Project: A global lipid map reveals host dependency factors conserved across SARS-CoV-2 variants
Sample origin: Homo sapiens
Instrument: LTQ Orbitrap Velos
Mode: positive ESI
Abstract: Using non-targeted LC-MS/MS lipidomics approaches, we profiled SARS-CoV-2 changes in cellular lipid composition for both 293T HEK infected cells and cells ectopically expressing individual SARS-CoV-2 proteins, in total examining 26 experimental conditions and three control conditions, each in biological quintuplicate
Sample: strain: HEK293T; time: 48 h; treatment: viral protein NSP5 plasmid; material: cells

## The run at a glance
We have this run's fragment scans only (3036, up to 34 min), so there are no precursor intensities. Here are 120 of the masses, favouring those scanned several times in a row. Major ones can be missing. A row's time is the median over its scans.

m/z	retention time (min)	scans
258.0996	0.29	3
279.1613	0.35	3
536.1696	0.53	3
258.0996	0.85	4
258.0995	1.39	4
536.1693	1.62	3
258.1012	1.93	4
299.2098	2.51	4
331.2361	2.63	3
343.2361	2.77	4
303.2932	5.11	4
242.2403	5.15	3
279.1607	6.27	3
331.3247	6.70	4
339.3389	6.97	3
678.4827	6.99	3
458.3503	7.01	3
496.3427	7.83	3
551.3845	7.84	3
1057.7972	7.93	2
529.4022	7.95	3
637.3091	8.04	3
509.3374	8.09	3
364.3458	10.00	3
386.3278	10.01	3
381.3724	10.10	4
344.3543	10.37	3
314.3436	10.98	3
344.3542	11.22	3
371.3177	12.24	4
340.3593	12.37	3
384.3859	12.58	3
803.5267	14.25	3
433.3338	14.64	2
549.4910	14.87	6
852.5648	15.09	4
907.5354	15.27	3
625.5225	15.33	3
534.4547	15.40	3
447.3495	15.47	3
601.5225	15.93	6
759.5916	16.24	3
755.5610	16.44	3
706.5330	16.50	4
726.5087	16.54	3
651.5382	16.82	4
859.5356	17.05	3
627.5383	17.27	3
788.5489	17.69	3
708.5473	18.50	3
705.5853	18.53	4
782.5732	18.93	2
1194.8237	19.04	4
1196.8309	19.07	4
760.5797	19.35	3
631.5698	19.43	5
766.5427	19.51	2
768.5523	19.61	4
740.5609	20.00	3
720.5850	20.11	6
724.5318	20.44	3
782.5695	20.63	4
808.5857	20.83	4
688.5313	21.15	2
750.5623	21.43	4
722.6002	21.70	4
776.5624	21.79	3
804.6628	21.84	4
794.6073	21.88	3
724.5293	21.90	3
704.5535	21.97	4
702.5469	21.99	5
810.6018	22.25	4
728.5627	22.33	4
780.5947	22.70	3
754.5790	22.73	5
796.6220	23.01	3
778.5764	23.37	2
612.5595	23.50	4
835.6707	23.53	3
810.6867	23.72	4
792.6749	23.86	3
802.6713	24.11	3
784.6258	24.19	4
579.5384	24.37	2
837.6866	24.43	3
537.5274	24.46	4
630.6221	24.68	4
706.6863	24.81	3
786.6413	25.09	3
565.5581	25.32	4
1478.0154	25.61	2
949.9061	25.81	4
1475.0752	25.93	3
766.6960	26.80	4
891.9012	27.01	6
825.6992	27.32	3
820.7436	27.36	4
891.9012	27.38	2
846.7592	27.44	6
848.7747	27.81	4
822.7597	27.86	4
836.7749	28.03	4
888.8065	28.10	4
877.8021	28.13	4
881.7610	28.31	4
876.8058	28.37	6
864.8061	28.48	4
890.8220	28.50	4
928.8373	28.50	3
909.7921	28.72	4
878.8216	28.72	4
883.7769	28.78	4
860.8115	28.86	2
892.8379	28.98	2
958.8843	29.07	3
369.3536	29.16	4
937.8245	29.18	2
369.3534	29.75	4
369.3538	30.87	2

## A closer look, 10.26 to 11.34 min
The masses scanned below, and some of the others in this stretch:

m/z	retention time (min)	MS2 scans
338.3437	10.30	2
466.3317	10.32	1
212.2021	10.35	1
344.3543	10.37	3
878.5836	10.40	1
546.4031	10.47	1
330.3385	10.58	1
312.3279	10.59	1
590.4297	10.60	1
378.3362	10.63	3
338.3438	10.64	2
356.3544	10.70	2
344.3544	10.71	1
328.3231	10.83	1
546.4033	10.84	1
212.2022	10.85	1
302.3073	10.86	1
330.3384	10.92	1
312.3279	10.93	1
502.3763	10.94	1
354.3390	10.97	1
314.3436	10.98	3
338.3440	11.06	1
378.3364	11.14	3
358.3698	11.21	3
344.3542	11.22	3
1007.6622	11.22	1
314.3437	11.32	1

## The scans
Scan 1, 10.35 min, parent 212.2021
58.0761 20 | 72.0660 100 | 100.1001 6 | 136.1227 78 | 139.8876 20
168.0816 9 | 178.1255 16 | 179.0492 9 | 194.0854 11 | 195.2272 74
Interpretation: Ion formula probably C13H26NO+. Much of the strong signal is not assigned to this ion.

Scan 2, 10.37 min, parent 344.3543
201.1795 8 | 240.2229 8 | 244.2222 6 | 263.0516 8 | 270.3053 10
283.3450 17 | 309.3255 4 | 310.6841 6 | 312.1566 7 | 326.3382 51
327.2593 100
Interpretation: Ion formula probably C21H46NO2+. This scan alone may not settle the call. Much of the strong signal is not assigned to this ion.

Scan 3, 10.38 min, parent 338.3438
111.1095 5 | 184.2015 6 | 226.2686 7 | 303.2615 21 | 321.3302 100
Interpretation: Ion formula probably C22H44NO+. This scan alone may not settle the call. Much of the strong signal is not assigned to this ion.

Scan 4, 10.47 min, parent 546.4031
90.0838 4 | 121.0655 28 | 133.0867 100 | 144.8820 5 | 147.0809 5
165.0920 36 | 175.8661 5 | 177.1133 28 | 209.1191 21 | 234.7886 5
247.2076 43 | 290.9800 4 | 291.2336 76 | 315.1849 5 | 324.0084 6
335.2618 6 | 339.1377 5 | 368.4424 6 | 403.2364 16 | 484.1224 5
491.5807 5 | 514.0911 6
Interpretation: Tentatively CCCCCCCCCc1ccc(OCCOCCOCCOCCOCCOCCOCCO)cc1 or a related isomer (C29H52O8, [M+NH4]+).
Possible structures for C29H52O8 [M+NH4]+ (probability):
- CCCCCCCCCc1ccc(OCCOCCOCCOCCOCCOCCOCCO)cc1 (0.21)
- CCCCCCC(C)(C)c1ccc(OCCOCCOCCOCCOCCOCCOCCO)cc1 (0.17)
- something else (0.62)
Peak formulas, by exact mass:
- 403.2364 C20H35O8+
- 291.2336 C19H31O2+
- 247.2076 C17H27O+
- 209.1191 C12H17O3+
- 165.0920 C10H13O2+
- 147.0809 C10H11O+
- 121.0655 C8H9O+

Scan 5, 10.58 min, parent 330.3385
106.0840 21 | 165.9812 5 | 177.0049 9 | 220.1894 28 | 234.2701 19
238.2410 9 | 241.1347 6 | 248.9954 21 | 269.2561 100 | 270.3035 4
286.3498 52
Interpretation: Ion formula probably C20H44NO2+. Much of the strong signal is not assigned to this ion.

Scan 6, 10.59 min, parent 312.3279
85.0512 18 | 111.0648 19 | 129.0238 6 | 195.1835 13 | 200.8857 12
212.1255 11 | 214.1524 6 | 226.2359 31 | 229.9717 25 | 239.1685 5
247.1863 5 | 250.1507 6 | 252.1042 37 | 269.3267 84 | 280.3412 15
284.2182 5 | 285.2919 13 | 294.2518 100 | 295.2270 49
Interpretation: Ion formula probably C20H42NO+. This scan alone may not settle the call. Much of the strong signal is not assigned to this ion.

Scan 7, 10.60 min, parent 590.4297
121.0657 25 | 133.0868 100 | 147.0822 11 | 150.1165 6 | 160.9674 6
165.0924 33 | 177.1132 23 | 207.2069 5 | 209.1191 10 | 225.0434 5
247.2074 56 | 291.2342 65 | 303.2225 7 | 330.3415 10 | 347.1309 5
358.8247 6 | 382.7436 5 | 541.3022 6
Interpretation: Tentatively CCCCCCCCCc1ccc(OCCOCCOCCOCCOCCOCCOCCOCCO)cc1 or a related isomer (C31H56O9, [M+NH4]+).
Possible structures for C31H56O9 [M+NH4]+ (probability):
- CCCCCCCCCc1ccc(OCCOCCOCCOCCOCCOCCOCCOCCO)cc1 (0.34)
- CCC(C)CCC(CC)c1ccc(OCCOCCOCCOCCOCCOCCOCCOCCO)cc1 (0.04)
- CCCCCCC(C)(C)c1ccc(OCCOCCOCCOCCOCCOCCOCCOCCO)cc1 (0.04)
- CCCCC(CCCC)c1ccc(OCCOCCOCCOCCOCCOCCOCCOCCO)cc1 (0.03)
- something else (0.55)
Peak formulas, by exact mass:
- 291.2342 C19H31O2+
- 247.2074 C17H27O+
- 209.1191 C12H17O3+
- 165.0924 C10H13O2+
- 147.0822 C10H11O+
- 121.0657 C8H9O+

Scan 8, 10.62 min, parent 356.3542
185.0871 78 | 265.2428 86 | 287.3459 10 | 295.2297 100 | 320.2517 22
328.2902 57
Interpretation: Composition C22H46NO2+; not identified further. Much of the strong signal is not assigned to this ion.

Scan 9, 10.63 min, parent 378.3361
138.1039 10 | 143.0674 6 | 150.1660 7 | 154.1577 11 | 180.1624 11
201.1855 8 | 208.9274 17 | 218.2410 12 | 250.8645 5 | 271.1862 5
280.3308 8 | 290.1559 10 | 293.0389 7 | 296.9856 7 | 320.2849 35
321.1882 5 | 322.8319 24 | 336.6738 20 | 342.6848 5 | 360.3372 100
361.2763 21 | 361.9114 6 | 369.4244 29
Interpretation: Composition C22H45NNaO2+; not identified further. This ion alone may not settle the call. Much of the strong signal is not assigned to this ion.

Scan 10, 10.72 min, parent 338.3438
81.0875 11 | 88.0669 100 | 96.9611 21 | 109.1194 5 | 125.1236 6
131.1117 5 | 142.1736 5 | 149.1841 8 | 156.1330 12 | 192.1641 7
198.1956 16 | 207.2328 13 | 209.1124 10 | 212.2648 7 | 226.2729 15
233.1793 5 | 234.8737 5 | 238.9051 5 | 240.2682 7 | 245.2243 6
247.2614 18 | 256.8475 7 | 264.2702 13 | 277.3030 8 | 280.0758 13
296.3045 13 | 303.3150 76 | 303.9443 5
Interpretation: Ion formula probably C22H44NO+. This scan alone may not settle the call. Much of the strong signal is not assigned to this ion.

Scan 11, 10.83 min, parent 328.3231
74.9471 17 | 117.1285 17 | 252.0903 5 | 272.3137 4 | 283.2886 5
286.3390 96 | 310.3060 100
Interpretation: Ion formula probably C20H42NO2+. Much of the strong signal is not assigned to this ion.

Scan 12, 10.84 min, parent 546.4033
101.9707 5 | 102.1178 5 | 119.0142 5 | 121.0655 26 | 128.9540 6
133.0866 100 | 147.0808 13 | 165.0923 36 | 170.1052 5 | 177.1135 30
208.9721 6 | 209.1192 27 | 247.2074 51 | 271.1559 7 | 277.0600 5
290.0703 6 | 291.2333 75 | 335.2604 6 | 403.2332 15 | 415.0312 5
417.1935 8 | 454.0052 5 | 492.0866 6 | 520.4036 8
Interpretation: Tentatively CCCCCCCCCc1ccc(OCCOCCOCCOCCOCCOCCOCCO)cc1 or a related isomer (C29H52O8, [M+NH4]+).
Possible structures for C29H52O8 [M+NH4]+ (probability):
- CCCCCCCCCc1ccc(OCCOCCOCCOCCOCCOCCOCCO)cc1 (0.21)
- CCCCCCC(C)(C)c1ccc(OCCOCCOCCOCCOCCOCCOCCO)cc1 (0.17)
- something else (0.62)
Peak formulas, by exact mass:
- 291.2333 C19H31O2+
- 271.1559 C14H23O5+
- 247.2074 C17H27O+
- 209.1192 C12H17O3+
- 165.0923 C10H13O2+
- 147.0808 C10H11O+
- 121.0655 C8H9O+

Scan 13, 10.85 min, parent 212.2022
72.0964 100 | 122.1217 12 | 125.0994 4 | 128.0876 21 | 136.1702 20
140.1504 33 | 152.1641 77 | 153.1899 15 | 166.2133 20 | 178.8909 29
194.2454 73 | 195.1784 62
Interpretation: Ion formula probably C13H26NO+. Much of the strong signal is not assigned to this ion.

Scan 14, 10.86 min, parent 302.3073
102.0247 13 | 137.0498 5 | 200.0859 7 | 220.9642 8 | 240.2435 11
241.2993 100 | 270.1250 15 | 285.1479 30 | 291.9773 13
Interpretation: Ion formula probably C18H40NO2+.

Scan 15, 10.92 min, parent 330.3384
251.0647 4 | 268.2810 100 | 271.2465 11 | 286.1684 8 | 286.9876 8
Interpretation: Ion formula probably C20H44NO2+. Much of the strong signal is not assigned to this ion.

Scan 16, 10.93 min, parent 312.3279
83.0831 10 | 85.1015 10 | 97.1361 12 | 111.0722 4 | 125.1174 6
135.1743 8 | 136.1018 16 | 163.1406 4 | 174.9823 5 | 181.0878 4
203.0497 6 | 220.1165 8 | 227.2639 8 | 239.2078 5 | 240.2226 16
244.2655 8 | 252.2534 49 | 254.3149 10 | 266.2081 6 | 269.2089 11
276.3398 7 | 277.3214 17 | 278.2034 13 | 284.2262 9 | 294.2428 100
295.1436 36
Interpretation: Ion formula probably C20H42NO+. Much of the strong signal is not assigned to this ion.

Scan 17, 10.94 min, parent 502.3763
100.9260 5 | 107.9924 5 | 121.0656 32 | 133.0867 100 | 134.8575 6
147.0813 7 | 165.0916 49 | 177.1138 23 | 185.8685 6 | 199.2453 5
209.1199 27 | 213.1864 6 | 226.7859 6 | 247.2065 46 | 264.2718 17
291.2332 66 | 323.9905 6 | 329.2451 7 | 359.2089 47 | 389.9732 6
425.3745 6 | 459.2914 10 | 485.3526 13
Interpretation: Tentatively CCCCCCCCCc1ccc(OCCOCCOCCOCCOCCOCCO)cc1 or a related isomer (C27H48O7, [M+NH4]+). Likely class: Benzene and substituted derivatives.
Possible structures for C27H48O7 [M+NH4]+ (probability):
- CCCCCCCCCc1ccc(OCCOCCOCCOCCOCCOCCO)cc1 (0.37)
- CCCCCCC(C)(C)c1ccc(OCCOCCOCCOCCOCCOCCO)cc1 (0.29)
- CCC(C)CCC(CC)c1ccc(OCCOCCOCCOCCOCCOCCO)cc1 (0.04)
- something else (0.30)
Peak formulas, by exact mass:
- 359.2089 C18H31O7+
- 247.2065 C17H27O+
- 213.1864 C13H25O2+
- 165.0916 C10H13O2+
- 147.0813 C10H11O+
- 121.0656 C8H9O+

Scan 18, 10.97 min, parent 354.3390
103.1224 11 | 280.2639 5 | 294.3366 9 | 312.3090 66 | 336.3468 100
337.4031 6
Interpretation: Ion formula probably C22H44NO2+. This scan alone may not settle the call. Much of the strong signal is not assigned to this ion.

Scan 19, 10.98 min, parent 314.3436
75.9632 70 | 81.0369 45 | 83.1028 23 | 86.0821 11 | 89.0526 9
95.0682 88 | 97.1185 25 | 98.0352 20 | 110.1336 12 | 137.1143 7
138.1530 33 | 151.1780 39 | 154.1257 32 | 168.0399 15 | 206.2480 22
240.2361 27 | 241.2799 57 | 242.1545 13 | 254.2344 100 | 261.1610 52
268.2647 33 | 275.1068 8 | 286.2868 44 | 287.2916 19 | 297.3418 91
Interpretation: Ion formula probably C20H44NO+. Much of the strong signal is not assigned to this ion.

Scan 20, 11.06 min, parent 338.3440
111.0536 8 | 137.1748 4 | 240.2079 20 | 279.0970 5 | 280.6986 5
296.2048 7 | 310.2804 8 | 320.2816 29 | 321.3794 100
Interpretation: Ion formula probably C22H44NO+. This ion alone may not settle the call. Much of the strong signal is not assigned to this ion.

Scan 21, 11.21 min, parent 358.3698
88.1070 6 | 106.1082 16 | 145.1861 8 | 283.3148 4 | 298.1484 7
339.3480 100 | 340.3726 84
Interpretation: Composition C22H48NO2+; not identified further. This scan alone may not settle the call.

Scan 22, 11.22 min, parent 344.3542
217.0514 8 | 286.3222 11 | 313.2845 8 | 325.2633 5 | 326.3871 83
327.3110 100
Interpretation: Ion formula probably C21H46NO2+. This scan alone may not settle the call.

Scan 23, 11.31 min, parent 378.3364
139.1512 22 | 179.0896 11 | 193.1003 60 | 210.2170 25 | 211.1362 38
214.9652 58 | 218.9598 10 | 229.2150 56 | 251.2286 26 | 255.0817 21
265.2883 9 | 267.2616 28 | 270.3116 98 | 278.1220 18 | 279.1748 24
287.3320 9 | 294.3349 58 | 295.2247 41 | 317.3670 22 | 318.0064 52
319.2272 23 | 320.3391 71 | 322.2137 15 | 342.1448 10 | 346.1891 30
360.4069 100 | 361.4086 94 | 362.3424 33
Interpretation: Composition C22H45NNaO2+; not identified further. This ion alone may not settle the call. Much of the strong signal is not assigned to this ion.

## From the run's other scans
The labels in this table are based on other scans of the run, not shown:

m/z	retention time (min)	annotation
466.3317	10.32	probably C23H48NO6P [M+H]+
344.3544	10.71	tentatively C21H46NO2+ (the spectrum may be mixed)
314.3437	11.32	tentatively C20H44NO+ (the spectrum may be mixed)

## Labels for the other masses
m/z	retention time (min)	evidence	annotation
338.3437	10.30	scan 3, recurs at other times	tentatively C22H44NO+ (the spectrum may be mixed) (perhaps background, or a peak's tail)
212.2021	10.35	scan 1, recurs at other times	tentatively C13H26NO+ (the spectrum may be mixed) (perhaps background, or a peak's tail)
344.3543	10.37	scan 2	tentatively C21H46NO2+ (the spectrum may be mixed)
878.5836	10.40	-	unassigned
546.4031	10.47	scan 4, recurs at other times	tentatively CCCCCCCCCc1ccc(OCCOCCOCCOCCOCCOCCOCCO)cc1 or an isomer, C29H52O8 [M+NH4]+, usually a lab contaminant (perhaps background, or a peak's tail)
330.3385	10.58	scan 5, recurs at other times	tentatively C20H44NO2+ (the spectrum may be mixed) (perhaps background, or a peak's tail)
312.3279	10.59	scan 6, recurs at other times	tentatively C20H42NO+ (the spectrum may be mixed) (perhaps background, or a peak's tail)
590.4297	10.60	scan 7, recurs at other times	tentatively CCCCCCCCCc1ccc(OCCOCCOCCOCCOCCOCCOCCOCCO)cc1 or an isomer, C31H56O9 [M+NH4]+, usually a lab contaminant (perhaps background, or a peak's tail)
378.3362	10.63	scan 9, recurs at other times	probably C22H45NNaO2+ (the spectrum may be mixed) (perhaps background, or a peak's tail)
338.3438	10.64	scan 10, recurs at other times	tentatively C22H44NO+ (the spectrum may be mixed) (perhaps background, or a peak's tail)
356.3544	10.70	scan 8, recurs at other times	probably C22H46NO2+ (the spectrum may be mixed) (perhaps background, or a peak's tail)
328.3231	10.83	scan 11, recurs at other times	tentatively C20H42NO2+ (the spectrum may be mixed) (perhaps background, or a peak's tail)
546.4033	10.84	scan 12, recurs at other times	tentatively CCCCCCCCCc1ccc(OCCOCCOCCOCCOCCOCCOCCO)cc1 or an isomer, C29H52O8 [M+NH4]+, usually a lab contaminant (perhaps background, or a peak's tail)
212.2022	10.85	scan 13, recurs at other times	tentatively C13H26NO+ (the spectrum may be mixed) (perhaps background, or a peak's tail)
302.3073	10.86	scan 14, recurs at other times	tentatively C18H40NO2+ (perhaps background, or a peak's tail)
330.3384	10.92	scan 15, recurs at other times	tentatively C20H44NO2+ (the spectrum may be mixed) (perhaps background, or a peak's tail)
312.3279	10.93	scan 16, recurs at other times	tentatively C20H42NO+ (the spectrum may be mixed) (perhaps background, or a peak's tail)
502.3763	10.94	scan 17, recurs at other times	tentatively CCCCCCCCCc1ccc(OCCOCCOCCOCCOCCOCCO)cc1 or an isomer, C27H48O7 [M+NH4]+, usually a lab contaminant (perhaps background, or a peak's tail)
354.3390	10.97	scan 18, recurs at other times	tentatively C22H44NO2+ (the spectrum may be mixed) (perhaps background, or a peak's tail)
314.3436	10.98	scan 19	tentatively C20H44NO+ (the spectrum may be mixed)
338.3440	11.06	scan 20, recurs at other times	tentatively C22H44NO+ (the spectrum may be mixed) (perhaps background, or a peak's tail)
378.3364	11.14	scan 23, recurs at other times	probably C22H45NNaO2+ (the spectrum may be mixed) (perhaps background, or a peak's tail)
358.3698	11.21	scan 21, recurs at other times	probably C22H48NO2+ (perhaps background, or a peak's tail)
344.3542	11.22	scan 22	tentatively C21H46NO2+
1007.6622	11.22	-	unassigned